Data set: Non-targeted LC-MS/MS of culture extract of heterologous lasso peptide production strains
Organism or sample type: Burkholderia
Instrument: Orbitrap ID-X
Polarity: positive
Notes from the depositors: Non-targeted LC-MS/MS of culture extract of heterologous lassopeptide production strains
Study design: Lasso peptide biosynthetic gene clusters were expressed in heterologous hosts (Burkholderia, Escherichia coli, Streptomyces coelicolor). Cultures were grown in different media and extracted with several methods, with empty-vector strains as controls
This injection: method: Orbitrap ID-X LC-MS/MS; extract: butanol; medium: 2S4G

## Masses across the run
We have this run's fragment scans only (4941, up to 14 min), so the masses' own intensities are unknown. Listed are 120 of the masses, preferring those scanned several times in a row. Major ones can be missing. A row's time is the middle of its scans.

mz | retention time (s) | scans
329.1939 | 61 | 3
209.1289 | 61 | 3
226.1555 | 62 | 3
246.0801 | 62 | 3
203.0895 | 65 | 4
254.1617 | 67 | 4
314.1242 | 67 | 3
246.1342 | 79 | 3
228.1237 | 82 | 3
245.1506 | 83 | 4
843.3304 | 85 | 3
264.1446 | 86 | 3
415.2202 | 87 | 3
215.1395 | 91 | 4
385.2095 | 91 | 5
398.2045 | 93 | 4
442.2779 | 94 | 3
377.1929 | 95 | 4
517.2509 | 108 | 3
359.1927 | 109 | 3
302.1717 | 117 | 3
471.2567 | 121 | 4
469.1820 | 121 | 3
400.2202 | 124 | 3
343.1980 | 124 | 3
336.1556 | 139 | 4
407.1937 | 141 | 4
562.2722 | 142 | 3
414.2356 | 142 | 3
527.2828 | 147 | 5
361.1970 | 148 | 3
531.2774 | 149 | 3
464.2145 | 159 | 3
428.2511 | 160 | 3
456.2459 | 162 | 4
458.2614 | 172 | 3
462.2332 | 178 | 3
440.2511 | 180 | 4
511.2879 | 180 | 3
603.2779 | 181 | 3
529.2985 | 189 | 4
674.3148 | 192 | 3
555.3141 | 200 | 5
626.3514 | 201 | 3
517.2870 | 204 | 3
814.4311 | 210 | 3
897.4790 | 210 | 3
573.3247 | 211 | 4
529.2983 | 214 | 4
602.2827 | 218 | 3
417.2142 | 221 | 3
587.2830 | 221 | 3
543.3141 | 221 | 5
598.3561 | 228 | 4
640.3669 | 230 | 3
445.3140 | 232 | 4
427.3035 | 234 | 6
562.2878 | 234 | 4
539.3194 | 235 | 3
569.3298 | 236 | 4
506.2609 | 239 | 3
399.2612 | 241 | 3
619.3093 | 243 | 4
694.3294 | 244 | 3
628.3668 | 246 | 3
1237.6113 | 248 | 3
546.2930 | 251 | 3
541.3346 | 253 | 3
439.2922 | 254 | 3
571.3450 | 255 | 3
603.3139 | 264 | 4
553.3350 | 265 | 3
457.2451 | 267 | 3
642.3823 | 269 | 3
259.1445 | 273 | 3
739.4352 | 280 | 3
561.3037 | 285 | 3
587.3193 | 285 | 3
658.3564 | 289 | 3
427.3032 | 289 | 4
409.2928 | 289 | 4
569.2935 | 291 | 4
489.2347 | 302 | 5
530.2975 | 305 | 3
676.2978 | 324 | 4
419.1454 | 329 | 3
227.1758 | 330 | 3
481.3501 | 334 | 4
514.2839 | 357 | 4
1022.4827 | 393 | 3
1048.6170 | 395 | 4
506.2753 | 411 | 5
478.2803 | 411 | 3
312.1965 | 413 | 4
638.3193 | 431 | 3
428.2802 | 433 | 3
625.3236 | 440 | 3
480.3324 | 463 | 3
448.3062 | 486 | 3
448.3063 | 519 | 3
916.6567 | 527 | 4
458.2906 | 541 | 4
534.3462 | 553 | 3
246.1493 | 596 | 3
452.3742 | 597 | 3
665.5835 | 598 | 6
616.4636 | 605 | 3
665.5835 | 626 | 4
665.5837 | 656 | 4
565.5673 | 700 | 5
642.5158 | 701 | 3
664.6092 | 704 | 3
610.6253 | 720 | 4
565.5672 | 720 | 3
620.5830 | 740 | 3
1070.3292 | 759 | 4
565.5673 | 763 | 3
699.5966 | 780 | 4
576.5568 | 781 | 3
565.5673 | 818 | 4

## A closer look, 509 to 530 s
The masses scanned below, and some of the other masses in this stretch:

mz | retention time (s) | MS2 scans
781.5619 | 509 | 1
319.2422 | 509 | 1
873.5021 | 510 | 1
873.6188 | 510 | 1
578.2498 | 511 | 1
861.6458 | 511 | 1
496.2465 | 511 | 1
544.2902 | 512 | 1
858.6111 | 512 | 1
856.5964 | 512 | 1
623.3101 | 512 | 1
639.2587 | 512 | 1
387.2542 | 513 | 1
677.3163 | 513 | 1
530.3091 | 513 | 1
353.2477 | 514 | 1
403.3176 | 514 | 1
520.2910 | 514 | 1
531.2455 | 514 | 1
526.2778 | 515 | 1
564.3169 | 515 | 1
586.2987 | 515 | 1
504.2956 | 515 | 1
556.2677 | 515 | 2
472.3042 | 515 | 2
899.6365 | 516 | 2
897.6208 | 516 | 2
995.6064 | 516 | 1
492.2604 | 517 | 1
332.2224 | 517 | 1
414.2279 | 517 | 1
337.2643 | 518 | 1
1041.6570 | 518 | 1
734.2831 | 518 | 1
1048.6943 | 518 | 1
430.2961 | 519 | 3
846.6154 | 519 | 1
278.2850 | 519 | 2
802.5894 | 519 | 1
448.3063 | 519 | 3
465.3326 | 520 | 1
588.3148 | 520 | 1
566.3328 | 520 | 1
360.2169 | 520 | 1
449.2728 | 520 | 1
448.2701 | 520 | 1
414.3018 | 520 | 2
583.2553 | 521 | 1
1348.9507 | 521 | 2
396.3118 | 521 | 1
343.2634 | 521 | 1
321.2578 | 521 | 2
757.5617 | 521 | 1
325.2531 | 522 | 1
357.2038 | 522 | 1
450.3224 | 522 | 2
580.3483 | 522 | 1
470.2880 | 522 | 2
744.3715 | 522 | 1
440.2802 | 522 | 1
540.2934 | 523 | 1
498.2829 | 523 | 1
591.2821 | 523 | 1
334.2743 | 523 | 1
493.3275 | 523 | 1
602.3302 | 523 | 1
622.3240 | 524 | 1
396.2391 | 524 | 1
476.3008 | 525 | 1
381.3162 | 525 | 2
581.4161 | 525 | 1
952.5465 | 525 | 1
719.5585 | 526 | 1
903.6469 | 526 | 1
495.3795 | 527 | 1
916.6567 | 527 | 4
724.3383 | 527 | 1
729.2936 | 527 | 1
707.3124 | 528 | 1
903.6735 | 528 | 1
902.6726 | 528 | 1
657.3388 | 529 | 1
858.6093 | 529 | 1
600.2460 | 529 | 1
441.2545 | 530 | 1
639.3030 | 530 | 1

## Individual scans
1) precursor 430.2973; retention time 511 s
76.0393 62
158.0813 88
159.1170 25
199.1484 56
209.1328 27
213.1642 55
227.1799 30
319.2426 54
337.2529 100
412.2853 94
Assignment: Ion formula C26H40NO4+; adduct and structure open. (p = 1.00)

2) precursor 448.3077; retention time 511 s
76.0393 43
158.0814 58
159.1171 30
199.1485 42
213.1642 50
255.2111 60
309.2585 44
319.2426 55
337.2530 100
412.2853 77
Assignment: Ion formula C26H42NO5+; adduct and structure open. (p = 1.00)

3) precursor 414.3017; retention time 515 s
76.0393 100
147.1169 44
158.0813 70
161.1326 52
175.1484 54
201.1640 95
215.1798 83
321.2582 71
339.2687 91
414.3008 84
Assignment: Ion formula C26H40NO3+; adduct and structure open. (p = 1.00)

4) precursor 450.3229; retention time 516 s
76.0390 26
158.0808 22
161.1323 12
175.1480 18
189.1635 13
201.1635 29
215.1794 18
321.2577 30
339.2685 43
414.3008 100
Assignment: Neutral losses: H4O2 (two waters) to 414.3008. Level 2: Glycoursodeoxycholic acid | C26H43NO5 | [M+H]+ | CC(CCC(=O)NCC(=O)O)C1CCC2C3C(O)CC4CC(O)CCC4(C)C3CCC12C

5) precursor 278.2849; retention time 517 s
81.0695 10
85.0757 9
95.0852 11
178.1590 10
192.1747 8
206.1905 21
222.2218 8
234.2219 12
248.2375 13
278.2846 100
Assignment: Neutral losses: C4H8 to 222.2218. Fragments with one fitting formula: 95.0852 C7H11+, 81.0695 C6H9+. Formula candidates: C19H36N+, score 0.87. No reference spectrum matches.

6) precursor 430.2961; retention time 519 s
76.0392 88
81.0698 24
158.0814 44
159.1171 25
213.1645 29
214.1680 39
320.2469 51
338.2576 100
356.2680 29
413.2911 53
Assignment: Tentative composition C26H40NO4+. (p = 0.86)

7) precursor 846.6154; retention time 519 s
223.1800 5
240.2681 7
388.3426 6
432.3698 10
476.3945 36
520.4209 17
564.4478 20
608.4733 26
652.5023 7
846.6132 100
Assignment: Tentative composition C42H88NO15+. (p = 0.58).
Structure candidates for C42H87NO15 [M+H]+, most likely first:
  CCCCCCCCCCCCN(CCOCCOCCOCCOCCOCCOCCO)CCOCCOCCOCCOCCOCCOCCOCCO 0.41
  something else 0.59

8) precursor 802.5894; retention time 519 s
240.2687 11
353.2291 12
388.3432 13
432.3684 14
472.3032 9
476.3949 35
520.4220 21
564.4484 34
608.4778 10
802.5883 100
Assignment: Fragments: 564.4484 C30H62NO8+, 520.4220 C28H58NO7+, 476.3949 C26H54NO6+, 432.3684 C24H50NO5+. Tentative composition C40H84NO14+. (p = 0.58)

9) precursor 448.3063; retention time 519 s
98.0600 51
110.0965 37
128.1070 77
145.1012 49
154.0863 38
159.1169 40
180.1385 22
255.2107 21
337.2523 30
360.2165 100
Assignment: Ion formula C26H42NO5+; adduct and structure open. (p = 1.00)

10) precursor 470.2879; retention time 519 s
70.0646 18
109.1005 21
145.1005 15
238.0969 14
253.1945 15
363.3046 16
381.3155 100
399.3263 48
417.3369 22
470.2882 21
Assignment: Tentative composition C26H41NNaO5+. Another ion of the same compound would help confirm this.

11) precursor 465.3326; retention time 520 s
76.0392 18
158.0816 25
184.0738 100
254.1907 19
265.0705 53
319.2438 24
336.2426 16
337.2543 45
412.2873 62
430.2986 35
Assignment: Fragments with one fitting formula: 158.0816 C7H12NO3+, 76.0392 C2H6NO2+. No confident formula. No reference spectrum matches.

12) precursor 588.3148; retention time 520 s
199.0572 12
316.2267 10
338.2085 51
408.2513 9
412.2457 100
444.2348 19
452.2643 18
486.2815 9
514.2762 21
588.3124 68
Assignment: Tentative composition C30H47NNaO9+. Another ion of the same compound would help confirm this. (p = 0.76)

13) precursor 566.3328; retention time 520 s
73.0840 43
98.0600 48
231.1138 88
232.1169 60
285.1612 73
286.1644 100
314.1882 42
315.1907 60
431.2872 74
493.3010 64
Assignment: Tentative composition C30H48NO9+. A better scan would help confirm this.

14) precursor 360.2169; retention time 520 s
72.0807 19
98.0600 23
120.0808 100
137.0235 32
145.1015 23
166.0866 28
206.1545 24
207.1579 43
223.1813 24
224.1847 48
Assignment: Ion formula C21H30NO4+; adduct and structure open. May be an in-source fragment. (p = 0.94)

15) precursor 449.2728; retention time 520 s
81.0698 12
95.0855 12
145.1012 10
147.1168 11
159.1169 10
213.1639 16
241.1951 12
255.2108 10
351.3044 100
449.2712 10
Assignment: Ion formula C25H38NO6+; adduct and structure open. What was isolated is the M+1 isotope of that ion.

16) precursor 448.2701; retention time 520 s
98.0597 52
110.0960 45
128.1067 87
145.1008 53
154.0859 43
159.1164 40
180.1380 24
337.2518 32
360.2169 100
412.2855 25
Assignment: Ion formula C25H38NO6+; adduct and structure open. (p = 0.97)

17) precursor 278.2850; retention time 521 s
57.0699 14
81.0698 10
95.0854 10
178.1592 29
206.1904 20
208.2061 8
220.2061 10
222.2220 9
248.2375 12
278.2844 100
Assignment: Neutral losses: C4H8 to 222.2220. Fragments with one fitting formula: 95.0854 C7H11+, 81.0698 C6H9+, 57.0699 C4H9+. Formula candidates: C19H36N+, score 0.83. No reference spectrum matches.

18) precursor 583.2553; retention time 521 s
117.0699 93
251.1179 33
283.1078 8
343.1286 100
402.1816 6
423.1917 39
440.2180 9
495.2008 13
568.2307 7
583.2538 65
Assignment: Fragments: 423.1917 C24H27N2O5+, 343.1286 C18H19N2O5+, 251.1179 C16H15N2O+, 117.0699 C9H9+. Tentative composition C33H35N4O6+. (p = 0.66)

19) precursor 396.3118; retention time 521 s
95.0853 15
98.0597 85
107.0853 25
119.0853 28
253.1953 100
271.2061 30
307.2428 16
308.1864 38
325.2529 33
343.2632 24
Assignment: Ion formula C23H42NO4+; adduct and structure open. (p = 0.96)

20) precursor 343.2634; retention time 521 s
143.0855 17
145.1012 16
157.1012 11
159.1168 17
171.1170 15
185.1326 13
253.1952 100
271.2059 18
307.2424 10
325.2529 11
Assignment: Ion formula C23H35O2+; adduct and structure open. (p = 1.00) Likely class: Steroids and steroid derivatives.

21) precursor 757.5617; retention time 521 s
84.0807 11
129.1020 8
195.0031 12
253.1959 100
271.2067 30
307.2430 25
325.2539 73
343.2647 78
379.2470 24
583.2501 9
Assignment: Fragments with one fitting formula: 129.1020 C6H13N2O+, 84.0807 C5H10N+. No confident formula. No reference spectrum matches.

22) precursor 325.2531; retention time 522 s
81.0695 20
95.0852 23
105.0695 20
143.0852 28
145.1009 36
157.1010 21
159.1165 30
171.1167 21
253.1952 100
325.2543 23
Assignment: Ion formula C23H33O+; adduct and structure open. (p = 1.00)

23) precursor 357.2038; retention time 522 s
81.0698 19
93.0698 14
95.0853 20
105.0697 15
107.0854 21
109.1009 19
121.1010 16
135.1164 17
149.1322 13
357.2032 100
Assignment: Fragments with one fitting formula: 135.1164 C10H15+, 109.1009 C8H13+, 107.0854 C8H11+, 95.0853 C7H11+, 81.0698 C6H9+. No confident formula. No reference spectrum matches.

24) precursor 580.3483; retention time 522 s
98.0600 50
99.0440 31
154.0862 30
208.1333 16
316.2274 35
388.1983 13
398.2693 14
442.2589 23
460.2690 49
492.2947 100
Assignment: C31H50NO9+; most likely C31H49NO9 as [M+H]+. No structure assigned. (p = 0.82)

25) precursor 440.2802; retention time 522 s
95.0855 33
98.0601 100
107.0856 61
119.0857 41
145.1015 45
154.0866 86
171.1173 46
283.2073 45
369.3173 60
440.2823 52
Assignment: Ion formula C27H38NO4+; adduct and structure open. (p = 0.96)

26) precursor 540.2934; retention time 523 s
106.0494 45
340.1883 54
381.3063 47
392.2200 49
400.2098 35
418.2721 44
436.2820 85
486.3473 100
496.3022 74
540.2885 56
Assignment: Neutral losses: CO2 to 496.3022. Fragments with one fitting formula: 106.0494 C3H8NO3+. No confident formula. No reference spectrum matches.

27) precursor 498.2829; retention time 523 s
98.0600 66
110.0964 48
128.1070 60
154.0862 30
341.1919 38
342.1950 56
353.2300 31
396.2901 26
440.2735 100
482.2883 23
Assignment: Tentative composition C27H41NNaO6+. Another ion of the same compound would help confirm this. (p = 0.76)

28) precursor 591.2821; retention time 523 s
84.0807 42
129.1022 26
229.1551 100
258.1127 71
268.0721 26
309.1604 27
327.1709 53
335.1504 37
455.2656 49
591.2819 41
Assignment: Fragments with one fitting formula: 129.1022 C6H13N2O+, 84.0807 C5H10N+. Commonly read as 84.0807 (lysine or pipecolate immonium), though other structures fit. Formula candidates: C32H39N4O7+, score 0.15. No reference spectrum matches.

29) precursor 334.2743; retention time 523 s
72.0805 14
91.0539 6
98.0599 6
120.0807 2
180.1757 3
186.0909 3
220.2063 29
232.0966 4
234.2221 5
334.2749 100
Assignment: Ion formula C21H36NO2+; adduct and structure open. (p = 0.99)

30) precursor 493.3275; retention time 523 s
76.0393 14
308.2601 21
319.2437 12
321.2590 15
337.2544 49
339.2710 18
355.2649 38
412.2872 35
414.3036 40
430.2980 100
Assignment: Assigned product ions: 321.2590 C24H33+, 76.0393 C2H6NO2+. Tentative composition C27H45N2O6+.

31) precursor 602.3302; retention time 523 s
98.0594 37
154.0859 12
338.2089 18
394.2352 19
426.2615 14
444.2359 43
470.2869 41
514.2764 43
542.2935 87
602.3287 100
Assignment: Appears at about the same time as scan 24, and the two masses fit one molecule, C31H49NO9, as [M+H]+ there and [M+Na]+ here. The ion is then C31H49NNaO9+.

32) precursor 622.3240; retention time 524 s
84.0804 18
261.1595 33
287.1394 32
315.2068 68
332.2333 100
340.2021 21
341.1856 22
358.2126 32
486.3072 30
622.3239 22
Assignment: Fragments with one fitting formula: 84.0804 C5H10N+. Commonly read as 84.0804 (lysine or pipecolate immonium), though other structures fit. No confident formula. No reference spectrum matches.

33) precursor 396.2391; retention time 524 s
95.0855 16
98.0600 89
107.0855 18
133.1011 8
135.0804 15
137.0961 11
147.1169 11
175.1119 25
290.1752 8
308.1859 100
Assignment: Tentative composition C21H34NO6+. Another ion of the same compound would help confirm this. (p = 0.51)

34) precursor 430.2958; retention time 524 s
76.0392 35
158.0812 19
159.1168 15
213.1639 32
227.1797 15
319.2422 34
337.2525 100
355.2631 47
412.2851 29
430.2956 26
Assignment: Ion formula C26H40NO4+; adduct and structure open. (p = 1.00)

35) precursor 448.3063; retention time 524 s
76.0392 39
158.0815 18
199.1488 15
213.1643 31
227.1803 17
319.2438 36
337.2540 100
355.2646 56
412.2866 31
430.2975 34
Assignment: Peaks explained: 355.2646 C24H35O2+, 337.2540 C24H33O+. Putatively glycocholic acid (C26H43NO6, [M+H-H2O]+): CC12CCC(O)CC1CC(O)C1C2CC(O)C2(C)C(C(C)CCC(O)=NCC(=O)O)CCC12 Could also be glycohyocholic acid (CC(CCC(=O)NCC(=O)O)C1CCC2C3C(O)C(O)C4CC(O)CCC4(C)C3CCC12C).

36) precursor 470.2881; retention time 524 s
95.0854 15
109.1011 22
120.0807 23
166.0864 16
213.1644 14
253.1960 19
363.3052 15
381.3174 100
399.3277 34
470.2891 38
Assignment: Ion formula C26H41NNaO5+; adduct and structure open. Another ion of the same compound would help confirm this.

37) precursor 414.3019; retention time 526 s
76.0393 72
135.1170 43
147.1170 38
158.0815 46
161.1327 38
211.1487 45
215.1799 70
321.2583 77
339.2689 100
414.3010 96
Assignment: Elutes with scan 4, and the two masses fit one molecule, C26H43NO5, as [M+H]+ there and [M+H-2H2O]+ here. So this ion is probably C26H40NO3+.

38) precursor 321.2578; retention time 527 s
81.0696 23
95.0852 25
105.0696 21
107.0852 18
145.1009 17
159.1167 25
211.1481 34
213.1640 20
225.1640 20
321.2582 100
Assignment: Tentative composition C24H33+. (p = 0.87)

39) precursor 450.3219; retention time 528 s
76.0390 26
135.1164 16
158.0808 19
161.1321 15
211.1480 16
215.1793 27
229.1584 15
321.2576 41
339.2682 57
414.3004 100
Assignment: Ion formula C26H44NO5+; adduct and structure open. (p = 1.00) Likely class: Steroids and steroid derivatives.

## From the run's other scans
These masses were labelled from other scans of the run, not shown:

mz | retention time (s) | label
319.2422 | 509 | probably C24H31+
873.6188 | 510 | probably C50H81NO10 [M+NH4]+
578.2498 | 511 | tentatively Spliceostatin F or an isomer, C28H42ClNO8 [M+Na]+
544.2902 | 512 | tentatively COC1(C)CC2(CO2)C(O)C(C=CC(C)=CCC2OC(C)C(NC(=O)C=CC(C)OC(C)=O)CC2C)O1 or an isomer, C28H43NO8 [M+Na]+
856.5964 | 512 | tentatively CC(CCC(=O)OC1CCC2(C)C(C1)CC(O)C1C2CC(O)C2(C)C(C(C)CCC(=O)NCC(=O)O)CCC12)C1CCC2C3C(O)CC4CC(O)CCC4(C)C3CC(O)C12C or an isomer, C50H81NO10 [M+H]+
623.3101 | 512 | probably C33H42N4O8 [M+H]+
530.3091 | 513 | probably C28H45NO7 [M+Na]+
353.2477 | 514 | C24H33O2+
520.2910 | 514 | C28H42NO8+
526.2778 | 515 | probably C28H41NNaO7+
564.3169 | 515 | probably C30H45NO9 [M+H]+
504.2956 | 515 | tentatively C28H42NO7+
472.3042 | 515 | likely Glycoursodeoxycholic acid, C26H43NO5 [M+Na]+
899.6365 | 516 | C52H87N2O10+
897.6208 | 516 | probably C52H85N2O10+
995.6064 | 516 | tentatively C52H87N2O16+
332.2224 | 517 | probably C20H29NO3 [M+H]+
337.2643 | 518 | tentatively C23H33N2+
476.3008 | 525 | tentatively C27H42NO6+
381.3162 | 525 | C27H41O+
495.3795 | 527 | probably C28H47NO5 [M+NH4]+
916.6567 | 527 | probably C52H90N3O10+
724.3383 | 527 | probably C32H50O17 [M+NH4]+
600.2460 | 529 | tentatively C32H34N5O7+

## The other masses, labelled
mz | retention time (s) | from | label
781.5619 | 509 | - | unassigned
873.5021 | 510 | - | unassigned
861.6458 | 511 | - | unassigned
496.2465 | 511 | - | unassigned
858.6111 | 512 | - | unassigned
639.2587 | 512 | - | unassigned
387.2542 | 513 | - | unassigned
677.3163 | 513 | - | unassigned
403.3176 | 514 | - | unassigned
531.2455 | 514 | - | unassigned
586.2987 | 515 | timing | probably [M+Na]+ of the molecule that gives 564.3169 (C30H45NO9)
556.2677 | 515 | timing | probably [M+H]+ of the molecule that gives 578.2498 (tentatively Spliceostatin F or an isomer)
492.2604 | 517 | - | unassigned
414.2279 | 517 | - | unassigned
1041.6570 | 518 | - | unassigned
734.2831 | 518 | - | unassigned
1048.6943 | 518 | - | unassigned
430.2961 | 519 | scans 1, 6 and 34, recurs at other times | C26H40NO4+ (perhaps background, or a peak's tail)
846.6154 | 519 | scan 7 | tentatively C42H88NO15+
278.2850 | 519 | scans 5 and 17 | unassigned
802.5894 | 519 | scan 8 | tentatively C40H84NO14+
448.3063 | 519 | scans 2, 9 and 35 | putatively glycocholic acid or an isomer, C26H43NO6 [M+H-H2O]+
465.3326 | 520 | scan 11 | unassigned
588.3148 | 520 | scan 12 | tentatively C30H47NNaO9+
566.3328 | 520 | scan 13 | tentatively C30H48NO9+
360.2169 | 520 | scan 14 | probably C21H30NO4+
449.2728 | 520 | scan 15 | perhaps an isotope peak of C25H38NO6+
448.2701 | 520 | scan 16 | C25H38NO6+
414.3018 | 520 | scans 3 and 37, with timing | probably [M+H-2H2O]+ of the molecule that gives 450.3224 (putatively Glycoursodeoxycholic acid)
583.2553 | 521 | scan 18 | tentatively C33H35N4O6+
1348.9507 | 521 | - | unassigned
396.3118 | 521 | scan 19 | C23H42NO4+
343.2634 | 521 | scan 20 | C23H35O2+
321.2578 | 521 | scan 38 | tentatively C24H33+
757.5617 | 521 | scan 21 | unassigned
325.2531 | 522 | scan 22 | C23H33O+
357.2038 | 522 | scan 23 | unassigned
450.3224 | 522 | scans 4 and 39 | putatively Glycoursodeoxycholic acid, C26H43NO5 [M+H]+
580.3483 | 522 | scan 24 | probably C31H49NO9 [M+H]+
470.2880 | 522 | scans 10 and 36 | tentatively C26H41NNaO5+
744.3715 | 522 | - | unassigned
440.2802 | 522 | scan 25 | C27H38NO4+
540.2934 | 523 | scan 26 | unassigned
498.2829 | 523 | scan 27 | tentatively C27H41NNaO6+
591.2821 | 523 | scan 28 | unassigned
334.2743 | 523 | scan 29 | C21H36NO2+
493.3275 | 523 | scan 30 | tentatively C27H45N2O6+
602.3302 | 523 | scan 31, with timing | probably [M+Na]+ of the molecule that gives 580.3483 (C31H49NO9)
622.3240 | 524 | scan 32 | unassigned
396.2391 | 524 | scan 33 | tentatively C21H34NO6+
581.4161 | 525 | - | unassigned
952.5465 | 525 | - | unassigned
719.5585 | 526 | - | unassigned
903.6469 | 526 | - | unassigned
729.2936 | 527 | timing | probably [M+Na]+ of the molecule that gives 724.3383 (C32H50O17)
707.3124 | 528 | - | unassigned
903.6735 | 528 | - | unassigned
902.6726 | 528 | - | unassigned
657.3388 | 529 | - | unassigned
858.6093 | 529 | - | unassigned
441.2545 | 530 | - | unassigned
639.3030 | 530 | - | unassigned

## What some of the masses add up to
- At 511 s, 2 masses probably come from one molecule, tentatively Spliceostatin F or an isomer (C28H42ClNO8): 578.2498 [M+Na]+ and 556.2677 [M+H]+.
- At 515 s, 2 masses probably come from one molecule, C30H45NO9: 564.3169 [M+H]+ and 586.2987 [M+Na]+.
- At 522 s, 2 masses probably come from one molecule, putatively Glycoursodeoxycholic acid (C26H43NO5): 450.3224 [M+H]+ and 414.3018 [M+H-2H2O]+.
- At 522 s, 2 masses probably come from one molecule, C31H49NO9: 580.3483 [M+H]+ and 602.3302 [M+Na]+.
- At 527 s, 2 masses probably come from one molecule, C32H50O17: 724.3383 [M+NH4]+ and 729.2936 [M+Na]+.